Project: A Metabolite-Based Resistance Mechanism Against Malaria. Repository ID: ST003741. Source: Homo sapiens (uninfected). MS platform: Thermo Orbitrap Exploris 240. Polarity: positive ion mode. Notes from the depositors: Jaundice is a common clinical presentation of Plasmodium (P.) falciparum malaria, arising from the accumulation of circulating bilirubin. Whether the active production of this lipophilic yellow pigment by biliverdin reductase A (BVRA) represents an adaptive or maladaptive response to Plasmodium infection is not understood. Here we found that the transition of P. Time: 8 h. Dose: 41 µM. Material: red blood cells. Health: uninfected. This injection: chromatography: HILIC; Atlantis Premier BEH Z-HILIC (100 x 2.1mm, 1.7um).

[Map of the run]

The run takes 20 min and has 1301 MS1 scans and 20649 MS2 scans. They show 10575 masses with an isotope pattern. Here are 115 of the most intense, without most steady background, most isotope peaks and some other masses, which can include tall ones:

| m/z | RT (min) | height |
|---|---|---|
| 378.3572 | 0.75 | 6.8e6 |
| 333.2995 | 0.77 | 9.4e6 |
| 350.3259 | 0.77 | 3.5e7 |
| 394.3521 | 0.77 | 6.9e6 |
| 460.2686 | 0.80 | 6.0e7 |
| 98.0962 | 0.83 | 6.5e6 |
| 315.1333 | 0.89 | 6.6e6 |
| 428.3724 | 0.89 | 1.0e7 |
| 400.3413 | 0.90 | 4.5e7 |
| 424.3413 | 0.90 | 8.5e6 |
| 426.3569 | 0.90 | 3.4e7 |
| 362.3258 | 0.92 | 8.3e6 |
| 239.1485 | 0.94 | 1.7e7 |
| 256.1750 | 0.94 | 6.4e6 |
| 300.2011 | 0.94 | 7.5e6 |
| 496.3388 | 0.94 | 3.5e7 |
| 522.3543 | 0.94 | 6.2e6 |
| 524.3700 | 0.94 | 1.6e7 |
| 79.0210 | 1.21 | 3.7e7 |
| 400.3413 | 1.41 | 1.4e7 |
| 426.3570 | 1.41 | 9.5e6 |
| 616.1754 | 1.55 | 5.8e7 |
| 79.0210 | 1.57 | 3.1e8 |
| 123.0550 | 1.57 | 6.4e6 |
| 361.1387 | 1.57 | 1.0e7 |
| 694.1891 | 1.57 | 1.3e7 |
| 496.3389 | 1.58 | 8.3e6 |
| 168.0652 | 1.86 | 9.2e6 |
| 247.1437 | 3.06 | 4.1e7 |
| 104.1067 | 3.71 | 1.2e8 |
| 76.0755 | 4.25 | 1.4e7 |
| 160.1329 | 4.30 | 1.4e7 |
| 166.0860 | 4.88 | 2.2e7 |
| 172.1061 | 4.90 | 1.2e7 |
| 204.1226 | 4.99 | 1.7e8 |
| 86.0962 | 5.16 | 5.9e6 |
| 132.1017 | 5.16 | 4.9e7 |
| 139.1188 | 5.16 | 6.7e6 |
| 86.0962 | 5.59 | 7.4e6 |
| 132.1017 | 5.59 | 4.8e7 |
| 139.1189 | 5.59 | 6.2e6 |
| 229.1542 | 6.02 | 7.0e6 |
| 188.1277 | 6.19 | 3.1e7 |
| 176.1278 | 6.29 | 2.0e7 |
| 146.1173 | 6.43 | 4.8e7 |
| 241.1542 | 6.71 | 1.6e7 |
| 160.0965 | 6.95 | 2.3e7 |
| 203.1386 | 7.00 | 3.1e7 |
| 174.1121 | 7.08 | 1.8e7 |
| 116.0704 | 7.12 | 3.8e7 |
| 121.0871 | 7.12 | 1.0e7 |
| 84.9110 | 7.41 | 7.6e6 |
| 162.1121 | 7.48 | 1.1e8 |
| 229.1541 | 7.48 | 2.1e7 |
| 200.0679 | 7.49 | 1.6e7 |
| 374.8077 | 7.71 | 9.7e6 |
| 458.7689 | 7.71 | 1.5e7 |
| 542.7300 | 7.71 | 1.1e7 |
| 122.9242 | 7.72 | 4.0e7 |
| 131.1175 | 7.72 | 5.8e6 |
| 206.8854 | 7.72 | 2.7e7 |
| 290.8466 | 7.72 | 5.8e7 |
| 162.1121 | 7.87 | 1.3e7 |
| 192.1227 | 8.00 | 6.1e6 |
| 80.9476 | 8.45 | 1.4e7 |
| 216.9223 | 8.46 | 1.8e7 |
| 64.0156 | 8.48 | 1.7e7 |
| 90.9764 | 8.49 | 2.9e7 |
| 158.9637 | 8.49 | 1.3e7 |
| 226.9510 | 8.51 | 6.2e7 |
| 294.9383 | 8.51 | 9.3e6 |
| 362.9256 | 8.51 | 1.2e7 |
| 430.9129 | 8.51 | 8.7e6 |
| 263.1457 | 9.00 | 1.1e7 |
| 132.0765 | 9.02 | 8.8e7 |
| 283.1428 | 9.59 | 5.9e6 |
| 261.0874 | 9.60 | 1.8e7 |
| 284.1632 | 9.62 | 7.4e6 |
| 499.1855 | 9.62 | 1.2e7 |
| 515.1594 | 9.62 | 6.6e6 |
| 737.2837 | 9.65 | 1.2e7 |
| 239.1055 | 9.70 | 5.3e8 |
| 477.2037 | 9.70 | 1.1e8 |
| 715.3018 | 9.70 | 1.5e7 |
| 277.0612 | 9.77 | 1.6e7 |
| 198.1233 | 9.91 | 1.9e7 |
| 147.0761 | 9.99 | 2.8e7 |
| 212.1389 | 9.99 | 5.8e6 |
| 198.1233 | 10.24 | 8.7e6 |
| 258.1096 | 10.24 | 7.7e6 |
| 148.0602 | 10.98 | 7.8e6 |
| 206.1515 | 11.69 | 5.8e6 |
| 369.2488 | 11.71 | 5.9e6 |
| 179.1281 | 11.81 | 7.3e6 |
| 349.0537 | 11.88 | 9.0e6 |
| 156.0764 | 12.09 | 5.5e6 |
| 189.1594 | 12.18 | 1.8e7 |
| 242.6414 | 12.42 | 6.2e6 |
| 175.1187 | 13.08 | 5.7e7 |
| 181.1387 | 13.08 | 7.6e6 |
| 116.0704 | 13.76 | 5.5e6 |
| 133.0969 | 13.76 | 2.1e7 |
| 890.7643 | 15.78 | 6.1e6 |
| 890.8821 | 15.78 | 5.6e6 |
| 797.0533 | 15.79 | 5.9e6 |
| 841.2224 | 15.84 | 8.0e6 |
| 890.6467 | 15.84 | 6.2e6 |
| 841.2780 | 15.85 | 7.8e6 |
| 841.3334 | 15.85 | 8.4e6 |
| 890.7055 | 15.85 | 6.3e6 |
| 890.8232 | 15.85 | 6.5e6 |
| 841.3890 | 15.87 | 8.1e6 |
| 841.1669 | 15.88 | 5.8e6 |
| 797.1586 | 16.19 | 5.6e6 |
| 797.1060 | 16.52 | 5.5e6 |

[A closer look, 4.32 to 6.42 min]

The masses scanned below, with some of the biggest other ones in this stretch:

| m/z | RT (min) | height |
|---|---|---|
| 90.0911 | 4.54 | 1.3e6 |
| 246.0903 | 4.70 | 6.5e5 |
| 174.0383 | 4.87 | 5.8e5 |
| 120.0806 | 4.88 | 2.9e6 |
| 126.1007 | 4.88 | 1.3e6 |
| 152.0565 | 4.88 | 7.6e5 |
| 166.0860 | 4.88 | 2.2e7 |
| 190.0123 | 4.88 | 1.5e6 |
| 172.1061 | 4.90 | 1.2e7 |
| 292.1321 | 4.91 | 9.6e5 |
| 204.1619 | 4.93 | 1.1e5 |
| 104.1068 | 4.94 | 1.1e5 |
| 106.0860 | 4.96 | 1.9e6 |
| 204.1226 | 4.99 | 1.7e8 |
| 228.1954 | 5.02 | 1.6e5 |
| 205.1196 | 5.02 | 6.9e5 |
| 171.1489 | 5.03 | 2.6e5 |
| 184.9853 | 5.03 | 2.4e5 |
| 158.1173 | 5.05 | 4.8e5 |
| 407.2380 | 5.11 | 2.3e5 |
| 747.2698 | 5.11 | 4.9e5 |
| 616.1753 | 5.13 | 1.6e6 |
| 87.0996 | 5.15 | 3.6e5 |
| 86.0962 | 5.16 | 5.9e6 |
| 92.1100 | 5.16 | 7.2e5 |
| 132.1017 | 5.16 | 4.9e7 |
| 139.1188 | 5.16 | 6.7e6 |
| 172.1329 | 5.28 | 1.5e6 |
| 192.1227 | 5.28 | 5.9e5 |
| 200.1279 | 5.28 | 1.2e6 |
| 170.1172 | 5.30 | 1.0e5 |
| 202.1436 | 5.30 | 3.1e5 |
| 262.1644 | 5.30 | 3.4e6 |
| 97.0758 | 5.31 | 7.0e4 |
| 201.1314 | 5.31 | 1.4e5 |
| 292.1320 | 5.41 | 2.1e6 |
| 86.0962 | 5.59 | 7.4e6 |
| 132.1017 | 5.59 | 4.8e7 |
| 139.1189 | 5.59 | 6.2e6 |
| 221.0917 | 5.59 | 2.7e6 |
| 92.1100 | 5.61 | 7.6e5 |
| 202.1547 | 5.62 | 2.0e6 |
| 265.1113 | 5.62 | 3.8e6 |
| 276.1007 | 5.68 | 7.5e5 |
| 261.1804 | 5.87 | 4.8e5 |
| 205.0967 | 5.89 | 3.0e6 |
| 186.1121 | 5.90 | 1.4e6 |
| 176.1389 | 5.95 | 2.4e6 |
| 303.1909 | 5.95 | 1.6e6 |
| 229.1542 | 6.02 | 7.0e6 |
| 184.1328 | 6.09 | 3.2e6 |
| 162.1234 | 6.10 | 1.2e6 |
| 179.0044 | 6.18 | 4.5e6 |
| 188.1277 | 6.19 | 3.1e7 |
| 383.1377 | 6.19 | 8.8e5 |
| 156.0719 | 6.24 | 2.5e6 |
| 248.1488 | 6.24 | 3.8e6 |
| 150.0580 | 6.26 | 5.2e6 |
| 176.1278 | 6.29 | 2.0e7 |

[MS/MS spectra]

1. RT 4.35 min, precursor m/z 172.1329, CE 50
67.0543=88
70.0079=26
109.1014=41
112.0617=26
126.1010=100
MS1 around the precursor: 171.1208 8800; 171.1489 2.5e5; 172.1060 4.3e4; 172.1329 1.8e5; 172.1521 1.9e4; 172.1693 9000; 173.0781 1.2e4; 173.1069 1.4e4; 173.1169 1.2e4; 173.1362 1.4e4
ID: Composition C9H18NO2+; not identified further. Much of the strong signal is not assigned to this ion.

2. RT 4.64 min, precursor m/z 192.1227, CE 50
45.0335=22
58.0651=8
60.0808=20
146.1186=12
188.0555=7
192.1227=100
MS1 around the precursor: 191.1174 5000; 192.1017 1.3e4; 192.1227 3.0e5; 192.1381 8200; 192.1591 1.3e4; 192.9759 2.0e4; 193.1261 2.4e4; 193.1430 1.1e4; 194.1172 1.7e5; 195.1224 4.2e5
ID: Composition C8H18NO4+; not identified further.
Peak formulas, by exact mass: 192.1227 = C8H18NO4+ (precursor); 60.0808 = C3H10N+ (C5H8O4 lost); 58.0651 = C3H8N+ (C5H10O4 lost); 45.0335 = C2H5O+ (C6H13NO3 lost)

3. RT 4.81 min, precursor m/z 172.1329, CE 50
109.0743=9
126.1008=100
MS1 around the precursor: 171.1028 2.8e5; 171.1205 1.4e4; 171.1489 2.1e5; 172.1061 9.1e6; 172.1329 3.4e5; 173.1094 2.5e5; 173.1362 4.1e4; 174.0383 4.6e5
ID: Composition C9H18NO2+; not identified further. A better scan would help confirm this. Much of the strong signal is not assigned to this ion. The spectrum may be mixed.

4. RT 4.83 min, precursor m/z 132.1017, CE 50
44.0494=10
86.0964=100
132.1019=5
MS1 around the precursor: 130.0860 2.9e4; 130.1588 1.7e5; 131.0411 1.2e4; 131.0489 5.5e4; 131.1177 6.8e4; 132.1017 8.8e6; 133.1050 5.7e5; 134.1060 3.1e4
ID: [M+H]+ of C6H13NO2; probably Leucine, CC(C)CC(N)C(=O)O or a near isomer. Likely class: Carboxylic acids and derivatives.
Peak formulas, by exact mass: 132.1019 = C6H14NO2+ (precursor); 86.0964 = C5H12N+ (CH2O2 lost); 44.0494 = C2H6N+ (C4H8O2 lost)

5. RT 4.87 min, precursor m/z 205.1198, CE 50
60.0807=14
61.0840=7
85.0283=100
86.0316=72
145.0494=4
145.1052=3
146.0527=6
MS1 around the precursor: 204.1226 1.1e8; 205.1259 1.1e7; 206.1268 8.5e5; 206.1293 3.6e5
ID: Small ions: 85.0283 C4H5O2+, 60.0807 C3H10N+. The spectrum may be mixed.

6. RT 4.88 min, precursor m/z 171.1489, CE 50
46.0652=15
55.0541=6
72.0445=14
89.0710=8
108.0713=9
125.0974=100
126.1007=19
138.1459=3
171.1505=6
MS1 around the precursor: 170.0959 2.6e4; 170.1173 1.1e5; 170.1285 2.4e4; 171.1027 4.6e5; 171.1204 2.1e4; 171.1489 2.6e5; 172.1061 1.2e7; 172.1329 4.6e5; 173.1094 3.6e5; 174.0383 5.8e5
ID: Composition C9H19N2O+; not identified further. A better scan would help confirm this. The spectrum may be mixed.

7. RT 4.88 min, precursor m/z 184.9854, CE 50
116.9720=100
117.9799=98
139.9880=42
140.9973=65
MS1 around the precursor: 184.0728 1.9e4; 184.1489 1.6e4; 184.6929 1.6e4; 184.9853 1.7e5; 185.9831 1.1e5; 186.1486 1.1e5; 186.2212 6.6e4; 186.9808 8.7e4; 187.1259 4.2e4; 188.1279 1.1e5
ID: Likely inorganic or metal-containing ion. A better scan would help confirm this.

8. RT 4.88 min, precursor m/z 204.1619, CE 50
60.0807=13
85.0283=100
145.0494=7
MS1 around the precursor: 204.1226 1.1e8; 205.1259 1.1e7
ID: Unassigned. The spectrum may be mixed.

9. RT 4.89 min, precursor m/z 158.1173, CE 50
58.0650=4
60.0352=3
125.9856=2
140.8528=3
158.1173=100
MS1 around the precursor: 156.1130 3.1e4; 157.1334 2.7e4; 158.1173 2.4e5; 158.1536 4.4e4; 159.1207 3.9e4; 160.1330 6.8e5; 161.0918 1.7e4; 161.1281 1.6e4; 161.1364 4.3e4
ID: C8H16NO2+; most likely C8H15NO2 as [M+H]+. No structure assigned.

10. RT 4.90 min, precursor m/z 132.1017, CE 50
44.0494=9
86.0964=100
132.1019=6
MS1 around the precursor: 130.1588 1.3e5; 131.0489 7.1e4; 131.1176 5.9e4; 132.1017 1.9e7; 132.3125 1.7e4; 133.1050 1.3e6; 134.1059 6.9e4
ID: [M+H]+ of C6H13NO2; probably Leucine, CC(C)CC(N)C(=O)O or a near isomer. Likely class: Carboxylic acids and derivatives.
Peak formulas, by exact mass: 132.1019 = C6H14NO2+ (precursor); 86.0964 = C5H12N+ (CH2O2 lost); 44.0494 = C2H6N+ (C4H8O2 lost)

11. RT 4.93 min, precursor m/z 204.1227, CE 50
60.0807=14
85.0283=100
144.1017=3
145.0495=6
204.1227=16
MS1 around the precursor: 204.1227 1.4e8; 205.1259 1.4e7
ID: Composition C9H18NO4+; not identified further. Likely class: Carboxylic acids and derivatives.
Peak formulas, by exact mass: 204.1227 = C9H18NO4+ (precursor); 145.0495 = C6H9O4+ (C3H9N lost); 85.0283 = C4H5O2+ (C5H13NO2 lost); 60.0807 = C3H10N+ (C6H8O4 lost)

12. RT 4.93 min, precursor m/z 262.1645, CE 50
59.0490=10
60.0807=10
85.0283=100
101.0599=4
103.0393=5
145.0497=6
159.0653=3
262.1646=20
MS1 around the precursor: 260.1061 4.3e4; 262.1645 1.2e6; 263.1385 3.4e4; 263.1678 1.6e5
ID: Level 3: CAR 5:0;O | C12H23NO5 | [M+H]+. Only the carbons, unsaturation and extra oxygens of the chain are known.
Peak formulas, by exact mass: 262.1646 = C12H24NO5+ (precursor); 145.0497 = C6H9O4+ (C6H15NO lost); 103.0393 = C4H7O3+ (C8H17NO2 lost); 85.0283 = C4H5O2+ (C8H19NO3 lost); 60.0807 = C3H10N+; 59.0490 = C3H7O+

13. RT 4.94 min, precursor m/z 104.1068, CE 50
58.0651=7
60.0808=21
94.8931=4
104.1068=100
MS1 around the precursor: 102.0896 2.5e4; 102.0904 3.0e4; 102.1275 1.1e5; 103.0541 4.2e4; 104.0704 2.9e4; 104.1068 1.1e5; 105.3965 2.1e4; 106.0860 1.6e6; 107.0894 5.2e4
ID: Composition C5H14NO+; not identified further.
Peak formulas, by exact mass: 104.1068 = C5H14NO+ (precursor); 60.0808 = C3H10N+ (C2H4O lost); 58.0651 = C3H8N+ (C2H6O lost)

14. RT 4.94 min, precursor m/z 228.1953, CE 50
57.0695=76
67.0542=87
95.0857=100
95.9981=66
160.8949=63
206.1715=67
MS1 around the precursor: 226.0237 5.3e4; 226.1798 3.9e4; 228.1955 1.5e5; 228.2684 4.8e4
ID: Composition C13H26NO2+; not identified further.
Peak formulas, by exact mass: 95.0857 = C7H11+ (C6H15NO2 lost); 67.0542 = C5H7+ (C8H19NO2 lost); 57.0695 = C4H9+ (C9H17NO2 lost)
Structure candidates for C13H22O2 [M+NH4]+, most likely first: Bornyl propanoate, CCC(=O)OC1CC2CCC1(C)C2(C)C: 0.18; other: 0.82

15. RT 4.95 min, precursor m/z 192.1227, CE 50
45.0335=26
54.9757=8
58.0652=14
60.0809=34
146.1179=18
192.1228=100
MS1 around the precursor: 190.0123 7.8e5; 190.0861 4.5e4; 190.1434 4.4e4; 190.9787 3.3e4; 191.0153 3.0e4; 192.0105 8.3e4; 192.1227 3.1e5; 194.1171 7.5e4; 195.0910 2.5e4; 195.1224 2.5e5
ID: Composition C8H18NO4+; not identified further.
Peak formulas, by exact mass: 192.1228 = C8H18NO4+ (precursor); 146.1179 = C7H16NO2+ (CH2O2 lost); 60.0809 = C3H10N+ (C5H8O4 lost); 58.0652 = C3H8N+ (C5H10O4 lost); 45.0335 = C2H5O+ (C6H13NO3 lost)

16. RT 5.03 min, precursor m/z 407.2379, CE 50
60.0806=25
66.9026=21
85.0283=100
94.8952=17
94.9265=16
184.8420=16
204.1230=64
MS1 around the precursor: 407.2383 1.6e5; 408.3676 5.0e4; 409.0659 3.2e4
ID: Composition C18H35N2O8+; not identified further.
Peak formulas, by exact mass: 204.1230 = C9H18NO4+; 85.0283 = C4H5O2+; 60.0806 = C3H10N+

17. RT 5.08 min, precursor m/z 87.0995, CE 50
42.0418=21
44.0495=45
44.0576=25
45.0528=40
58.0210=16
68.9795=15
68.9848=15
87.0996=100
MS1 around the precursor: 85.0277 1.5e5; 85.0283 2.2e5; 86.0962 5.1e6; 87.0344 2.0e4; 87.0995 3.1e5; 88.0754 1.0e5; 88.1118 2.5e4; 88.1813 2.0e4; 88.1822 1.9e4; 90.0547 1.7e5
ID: Composition C5H12N+; not identified further. The selected precursor is its M+1 isotope peak.

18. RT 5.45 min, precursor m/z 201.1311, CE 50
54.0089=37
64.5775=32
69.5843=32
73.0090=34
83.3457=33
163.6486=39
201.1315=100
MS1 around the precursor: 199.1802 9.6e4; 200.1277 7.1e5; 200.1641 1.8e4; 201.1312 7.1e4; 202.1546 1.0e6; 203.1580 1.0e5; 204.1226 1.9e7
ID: Ion formula probably C10H18NO3+. The selected precursor is its M+1 isotope peak.

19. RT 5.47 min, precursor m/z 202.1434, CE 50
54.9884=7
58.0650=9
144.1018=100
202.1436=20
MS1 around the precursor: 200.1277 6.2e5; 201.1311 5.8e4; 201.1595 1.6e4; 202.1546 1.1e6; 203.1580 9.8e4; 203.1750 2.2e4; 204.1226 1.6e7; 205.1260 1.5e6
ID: C10H20NO3+; most likely C10H19NO3 as [M+H]+. No structure assigned. The spectrum may be mixed.
Peak formulas, by exact mass: 202.1436 = C10H20NO3+ (precursor); 144.1018 = C7H14NO2+ (C3H6O lost); 58.0650 = C3H8N+ (C7H12O3 lost)

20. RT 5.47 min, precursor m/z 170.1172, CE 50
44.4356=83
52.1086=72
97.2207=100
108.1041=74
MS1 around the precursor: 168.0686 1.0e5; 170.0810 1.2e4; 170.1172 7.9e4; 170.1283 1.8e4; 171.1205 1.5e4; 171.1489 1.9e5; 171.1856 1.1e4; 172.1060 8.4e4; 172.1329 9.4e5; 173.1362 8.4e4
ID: Composition C9H16NO2+; not identified further. A better scan would help confirm this. Much of the strong signal is not assigned to this ion.

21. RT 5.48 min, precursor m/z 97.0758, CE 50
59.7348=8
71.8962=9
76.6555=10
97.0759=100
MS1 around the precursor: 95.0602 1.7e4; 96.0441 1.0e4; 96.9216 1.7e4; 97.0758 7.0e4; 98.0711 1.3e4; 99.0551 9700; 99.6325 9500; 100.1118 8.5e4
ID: Composition C5H9N2+; not identified further. A better scan would help confirm this.

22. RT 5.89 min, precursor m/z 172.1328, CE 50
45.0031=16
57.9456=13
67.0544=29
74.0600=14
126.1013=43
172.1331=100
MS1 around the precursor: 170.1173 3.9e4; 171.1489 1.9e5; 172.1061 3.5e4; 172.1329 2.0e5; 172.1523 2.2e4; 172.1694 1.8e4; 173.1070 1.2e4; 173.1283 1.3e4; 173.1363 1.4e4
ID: C9H18NO2+; most likely C9H17NO2 as [M+H]+. No structure assigned.

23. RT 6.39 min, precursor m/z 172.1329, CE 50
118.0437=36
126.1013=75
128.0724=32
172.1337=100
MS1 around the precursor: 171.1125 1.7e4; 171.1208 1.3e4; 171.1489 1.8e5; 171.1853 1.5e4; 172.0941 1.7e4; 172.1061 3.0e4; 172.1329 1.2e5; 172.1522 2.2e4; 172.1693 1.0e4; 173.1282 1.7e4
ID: Ion formula probably C9H18NO2+. Much of the strong signal is not assigned to this ion.

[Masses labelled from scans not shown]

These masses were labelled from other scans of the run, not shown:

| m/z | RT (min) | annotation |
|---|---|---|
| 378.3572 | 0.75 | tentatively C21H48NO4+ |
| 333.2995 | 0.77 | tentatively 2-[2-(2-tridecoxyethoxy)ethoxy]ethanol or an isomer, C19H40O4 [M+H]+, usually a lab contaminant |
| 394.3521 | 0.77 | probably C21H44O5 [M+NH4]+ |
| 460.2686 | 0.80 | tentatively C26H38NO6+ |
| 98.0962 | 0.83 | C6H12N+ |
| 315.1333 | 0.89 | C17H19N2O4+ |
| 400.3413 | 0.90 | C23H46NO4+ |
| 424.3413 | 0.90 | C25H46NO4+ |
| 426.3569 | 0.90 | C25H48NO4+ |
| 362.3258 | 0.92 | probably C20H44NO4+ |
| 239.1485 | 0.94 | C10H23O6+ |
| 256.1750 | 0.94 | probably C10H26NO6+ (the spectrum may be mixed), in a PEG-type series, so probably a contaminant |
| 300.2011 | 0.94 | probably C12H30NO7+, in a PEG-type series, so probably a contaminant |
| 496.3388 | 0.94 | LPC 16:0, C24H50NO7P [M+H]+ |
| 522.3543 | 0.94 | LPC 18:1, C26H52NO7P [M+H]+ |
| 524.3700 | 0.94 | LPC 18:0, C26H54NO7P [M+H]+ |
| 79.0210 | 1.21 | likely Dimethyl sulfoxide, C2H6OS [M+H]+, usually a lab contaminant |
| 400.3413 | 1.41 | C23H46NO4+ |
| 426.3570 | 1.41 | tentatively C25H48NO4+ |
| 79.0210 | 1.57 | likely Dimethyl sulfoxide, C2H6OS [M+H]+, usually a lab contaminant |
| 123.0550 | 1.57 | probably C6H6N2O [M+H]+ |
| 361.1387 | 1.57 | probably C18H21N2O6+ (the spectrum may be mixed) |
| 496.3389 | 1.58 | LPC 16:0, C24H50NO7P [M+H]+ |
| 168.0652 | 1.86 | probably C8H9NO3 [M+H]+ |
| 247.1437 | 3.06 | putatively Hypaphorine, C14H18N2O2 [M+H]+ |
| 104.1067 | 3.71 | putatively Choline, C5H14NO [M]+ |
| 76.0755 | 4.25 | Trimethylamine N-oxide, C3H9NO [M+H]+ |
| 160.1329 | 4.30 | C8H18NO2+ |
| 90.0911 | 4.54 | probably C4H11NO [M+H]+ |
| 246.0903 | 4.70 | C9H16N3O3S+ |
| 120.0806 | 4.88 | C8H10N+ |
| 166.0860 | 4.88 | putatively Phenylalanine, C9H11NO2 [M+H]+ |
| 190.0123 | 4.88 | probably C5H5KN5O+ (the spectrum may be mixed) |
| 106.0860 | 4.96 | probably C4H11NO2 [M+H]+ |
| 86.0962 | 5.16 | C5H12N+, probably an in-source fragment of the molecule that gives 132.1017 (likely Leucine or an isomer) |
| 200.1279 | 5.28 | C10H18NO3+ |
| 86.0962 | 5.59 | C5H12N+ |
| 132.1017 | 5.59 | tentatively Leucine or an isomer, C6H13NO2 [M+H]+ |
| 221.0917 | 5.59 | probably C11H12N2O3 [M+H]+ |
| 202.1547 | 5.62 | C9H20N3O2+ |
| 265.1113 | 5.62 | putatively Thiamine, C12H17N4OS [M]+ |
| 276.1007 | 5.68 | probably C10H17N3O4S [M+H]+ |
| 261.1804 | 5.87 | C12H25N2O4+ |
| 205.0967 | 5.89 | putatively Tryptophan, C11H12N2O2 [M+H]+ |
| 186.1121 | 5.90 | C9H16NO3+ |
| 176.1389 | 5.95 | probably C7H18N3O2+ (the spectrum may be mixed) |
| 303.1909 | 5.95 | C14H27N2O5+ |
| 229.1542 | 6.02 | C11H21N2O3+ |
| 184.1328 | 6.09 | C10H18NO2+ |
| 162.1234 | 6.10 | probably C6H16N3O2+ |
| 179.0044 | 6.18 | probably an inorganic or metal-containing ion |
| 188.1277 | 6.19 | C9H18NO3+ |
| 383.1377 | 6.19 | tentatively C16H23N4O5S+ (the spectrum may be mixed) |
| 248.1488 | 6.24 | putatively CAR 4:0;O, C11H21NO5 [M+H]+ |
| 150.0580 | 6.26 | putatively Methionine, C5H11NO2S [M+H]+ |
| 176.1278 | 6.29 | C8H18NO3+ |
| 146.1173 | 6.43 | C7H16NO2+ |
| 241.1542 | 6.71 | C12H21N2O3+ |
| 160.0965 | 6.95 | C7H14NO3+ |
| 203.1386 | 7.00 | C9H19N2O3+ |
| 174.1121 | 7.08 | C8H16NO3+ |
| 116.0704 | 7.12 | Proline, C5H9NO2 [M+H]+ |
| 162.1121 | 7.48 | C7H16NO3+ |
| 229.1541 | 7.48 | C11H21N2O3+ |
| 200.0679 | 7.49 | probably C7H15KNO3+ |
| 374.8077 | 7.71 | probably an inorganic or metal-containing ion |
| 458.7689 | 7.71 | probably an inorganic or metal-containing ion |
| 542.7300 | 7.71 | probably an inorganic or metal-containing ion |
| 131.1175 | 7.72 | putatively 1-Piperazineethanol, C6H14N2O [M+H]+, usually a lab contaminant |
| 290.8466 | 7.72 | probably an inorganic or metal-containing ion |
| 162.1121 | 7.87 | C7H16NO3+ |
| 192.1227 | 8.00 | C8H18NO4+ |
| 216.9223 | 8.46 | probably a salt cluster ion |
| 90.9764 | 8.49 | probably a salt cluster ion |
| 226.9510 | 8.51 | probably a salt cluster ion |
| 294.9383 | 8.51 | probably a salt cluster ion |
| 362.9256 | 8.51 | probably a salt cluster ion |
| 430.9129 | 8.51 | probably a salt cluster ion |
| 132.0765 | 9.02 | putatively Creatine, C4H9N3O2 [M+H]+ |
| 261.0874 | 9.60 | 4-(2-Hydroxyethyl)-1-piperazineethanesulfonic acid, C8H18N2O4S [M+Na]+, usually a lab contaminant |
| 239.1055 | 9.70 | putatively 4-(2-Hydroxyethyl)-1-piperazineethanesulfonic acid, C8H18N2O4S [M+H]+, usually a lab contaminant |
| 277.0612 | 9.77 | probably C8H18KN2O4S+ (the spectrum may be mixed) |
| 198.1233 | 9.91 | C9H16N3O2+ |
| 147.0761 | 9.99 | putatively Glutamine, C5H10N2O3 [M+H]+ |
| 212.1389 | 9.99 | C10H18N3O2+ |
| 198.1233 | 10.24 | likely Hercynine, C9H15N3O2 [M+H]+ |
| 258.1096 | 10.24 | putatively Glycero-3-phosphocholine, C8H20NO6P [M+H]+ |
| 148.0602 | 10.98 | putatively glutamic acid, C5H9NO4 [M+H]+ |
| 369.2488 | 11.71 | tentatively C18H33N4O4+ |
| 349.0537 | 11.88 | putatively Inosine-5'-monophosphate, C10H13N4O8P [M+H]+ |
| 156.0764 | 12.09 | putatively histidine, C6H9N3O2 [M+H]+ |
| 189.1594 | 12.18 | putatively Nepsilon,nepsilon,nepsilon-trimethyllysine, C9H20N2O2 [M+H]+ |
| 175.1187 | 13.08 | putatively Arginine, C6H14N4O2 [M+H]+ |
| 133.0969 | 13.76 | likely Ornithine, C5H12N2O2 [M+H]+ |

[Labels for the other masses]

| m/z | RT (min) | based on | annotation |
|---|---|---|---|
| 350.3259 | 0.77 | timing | probably [M+NH4]+ of the molecule that gives 333.2995 (tentatively 2-[2-(2-tridecoxyethoxy)ethoxy]ethanol or an isomer), usually a lab contaminant |
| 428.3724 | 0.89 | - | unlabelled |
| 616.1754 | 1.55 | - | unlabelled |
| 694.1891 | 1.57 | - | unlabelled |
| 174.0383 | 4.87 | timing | probably [M+Na]+ of the molecule that gives 190.0123 (C5H5N5O) |
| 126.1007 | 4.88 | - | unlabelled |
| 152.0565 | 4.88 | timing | probably [M+H]+ of the molecule that gives 190.0123 (C5H5N5O) |
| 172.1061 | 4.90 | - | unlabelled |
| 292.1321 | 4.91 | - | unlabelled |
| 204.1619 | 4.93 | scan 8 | unlabelled |
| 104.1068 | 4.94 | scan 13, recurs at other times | C5H14NO+ (perhaps background, or a peak's tail) |
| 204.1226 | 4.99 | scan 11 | C9H18NO4+ |
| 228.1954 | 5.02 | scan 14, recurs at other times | C13H26NO2+ (perhaps background, or a peak's tail) |
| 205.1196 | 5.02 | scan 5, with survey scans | probably an isotope peak of 204.1226 |
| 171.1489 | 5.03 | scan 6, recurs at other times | probably C9H19N2O+ (the spectrum may be mixed) (perhaps background, or a peak's tail) |
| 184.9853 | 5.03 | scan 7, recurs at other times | probably an inorganic or metal-containing ion (perhaps background, or a peak's tail) |
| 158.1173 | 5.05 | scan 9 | probably C8H15NO2 [M+H]+ |
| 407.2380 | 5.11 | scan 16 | C18H35N2O8+ |
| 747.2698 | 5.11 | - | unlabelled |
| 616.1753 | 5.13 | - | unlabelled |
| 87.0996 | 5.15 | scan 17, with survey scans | probably an isotope peak of 86.0962 |
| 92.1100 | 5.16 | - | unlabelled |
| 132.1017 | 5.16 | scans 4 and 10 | likely Leucine or an isomer, C6H13NO2 [M+H]+ |
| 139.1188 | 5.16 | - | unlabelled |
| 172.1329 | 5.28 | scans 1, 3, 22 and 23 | probably C9H17NO2 [M+H]+ |
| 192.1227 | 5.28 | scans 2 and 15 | C8H18NO4+ |
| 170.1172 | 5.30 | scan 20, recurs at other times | probably C9H16NO2+ (the spectrum may be mixed) (perhaps background, or a peak's tail) |
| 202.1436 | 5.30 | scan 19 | probably C10H19NO3 [M+H]+ (the spectrum may be mixed) |
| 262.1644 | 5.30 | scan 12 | CAR 5:0;O, C12H23NO5 [M+H]+ |
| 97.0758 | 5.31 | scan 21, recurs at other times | probably C5H9N2+ (perhaps background, or a peak's tail) |
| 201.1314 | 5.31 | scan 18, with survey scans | probably an isotope peak of 200.1279 |
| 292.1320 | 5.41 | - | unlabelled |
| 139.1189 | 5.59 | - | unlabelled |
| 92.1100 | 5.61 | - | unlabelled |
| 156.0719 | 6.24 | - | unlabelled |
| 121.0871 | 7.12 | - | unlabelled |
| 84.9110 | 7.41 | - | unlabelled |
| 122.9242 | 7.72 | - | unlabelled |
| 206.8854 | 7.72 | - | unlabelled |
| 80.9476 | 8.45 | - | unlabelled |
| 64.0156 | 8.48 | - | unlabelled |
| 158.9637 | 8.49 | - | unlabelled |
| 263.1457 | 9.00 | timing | probably [2M+H]+ of the molecule that gives 132.0765 (putatively Creatine) |
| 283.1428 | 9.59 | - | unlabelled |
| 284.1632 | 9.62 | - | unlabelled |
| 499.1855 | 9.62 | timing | probably [2M+Na]+ of the molecule that gives 261.0874 (C8H18N2O4S), usually a lab contaminant |
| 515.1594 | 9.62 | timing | probably [2M+K]+ of the molecule that gives 261.0874 (C8H18N2O4S), usually a lab contaminant |
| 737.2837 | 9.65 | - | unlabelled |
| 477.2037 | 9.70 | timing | probably [2M+H]+ of the molecule that gives 239.1055 (C8H18N2O4S), usually a lab contaminant |
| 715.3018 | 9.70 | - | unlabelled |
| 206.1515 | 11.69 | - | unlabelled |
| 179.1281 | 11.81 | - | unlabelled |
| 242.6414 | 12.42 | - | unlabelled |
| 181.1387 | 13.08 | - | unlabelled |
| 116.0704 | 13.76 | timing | probably [M+H-NH3]+ of the molecule that gives 133.0969 (likely Ornithine) |
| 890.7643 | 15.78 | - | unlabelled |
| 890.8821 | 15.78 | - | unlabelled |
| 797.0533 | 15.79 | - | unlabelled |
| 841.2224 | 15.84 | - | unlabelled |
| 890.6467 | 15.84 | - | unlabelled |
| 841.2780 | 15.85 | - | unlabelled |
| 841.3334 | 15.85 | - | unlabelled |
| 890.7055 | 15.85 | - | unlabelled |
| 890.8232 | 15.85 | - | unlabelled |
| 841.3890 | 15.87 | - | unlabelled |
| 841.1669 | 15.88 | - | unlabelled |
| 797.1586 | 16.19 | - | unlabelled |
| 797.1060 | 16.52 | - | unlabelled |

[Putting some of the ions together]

- At 0.77 min, 2 masses probably come from one molecule, tentatively 2-[2-(2-tridecoxyethoxy)ethoxy]ethanol or an isomer (C19H40O4), usually a lab contaminant: 333.2995 [M+H]+ and 350.3259 [M+NH4]+.
- At 4.88 min, 3 masses probably come from one molecule, C5H5N5O: 190.0123 [M+K]+, 152.0565 [M+H]+ and 174.0383 [M+Na]+.
- At 5.16 min, 2 masses probably come from one molecule, likely Leucine or an isomer (C6H13NO2): 132.1017 [M+H]+ and 86.0962 fragment.
- At 9.02 min, 2 masses probably come from one molecule, putatively Creatine (C4H9N3O2): 132.0765 [M+H]+ and 263.1457 [2M+H]+.
- At 9.60 min, 3 masses probably come from one molecule, 4-(2-Hydroxyethyl)-1-piperazineethanesulfonic acid (C8H18N2O4S), usually a lab contaminant: 261.0874 [M+Na]+, 499.1855 [2M+Na]+ and 515.1594 [2M+K]+.
- At 9.70 min, 2 masses probably come from one molecule, putatively 4-(2-Hydroxyethyl)-1-piperazineethanesulfonic acid (C8H18N2O4S), usually a lab contaminant: 239.1055 [M+H]+ and 477.2037 [2M+H]+.
- At 13.76 min, 2 masses probably come from one molecule, likely Ornithine (C5H12N2O2): 133.0969 [M+H]+ and 116.0704 [M+H-NH3]+.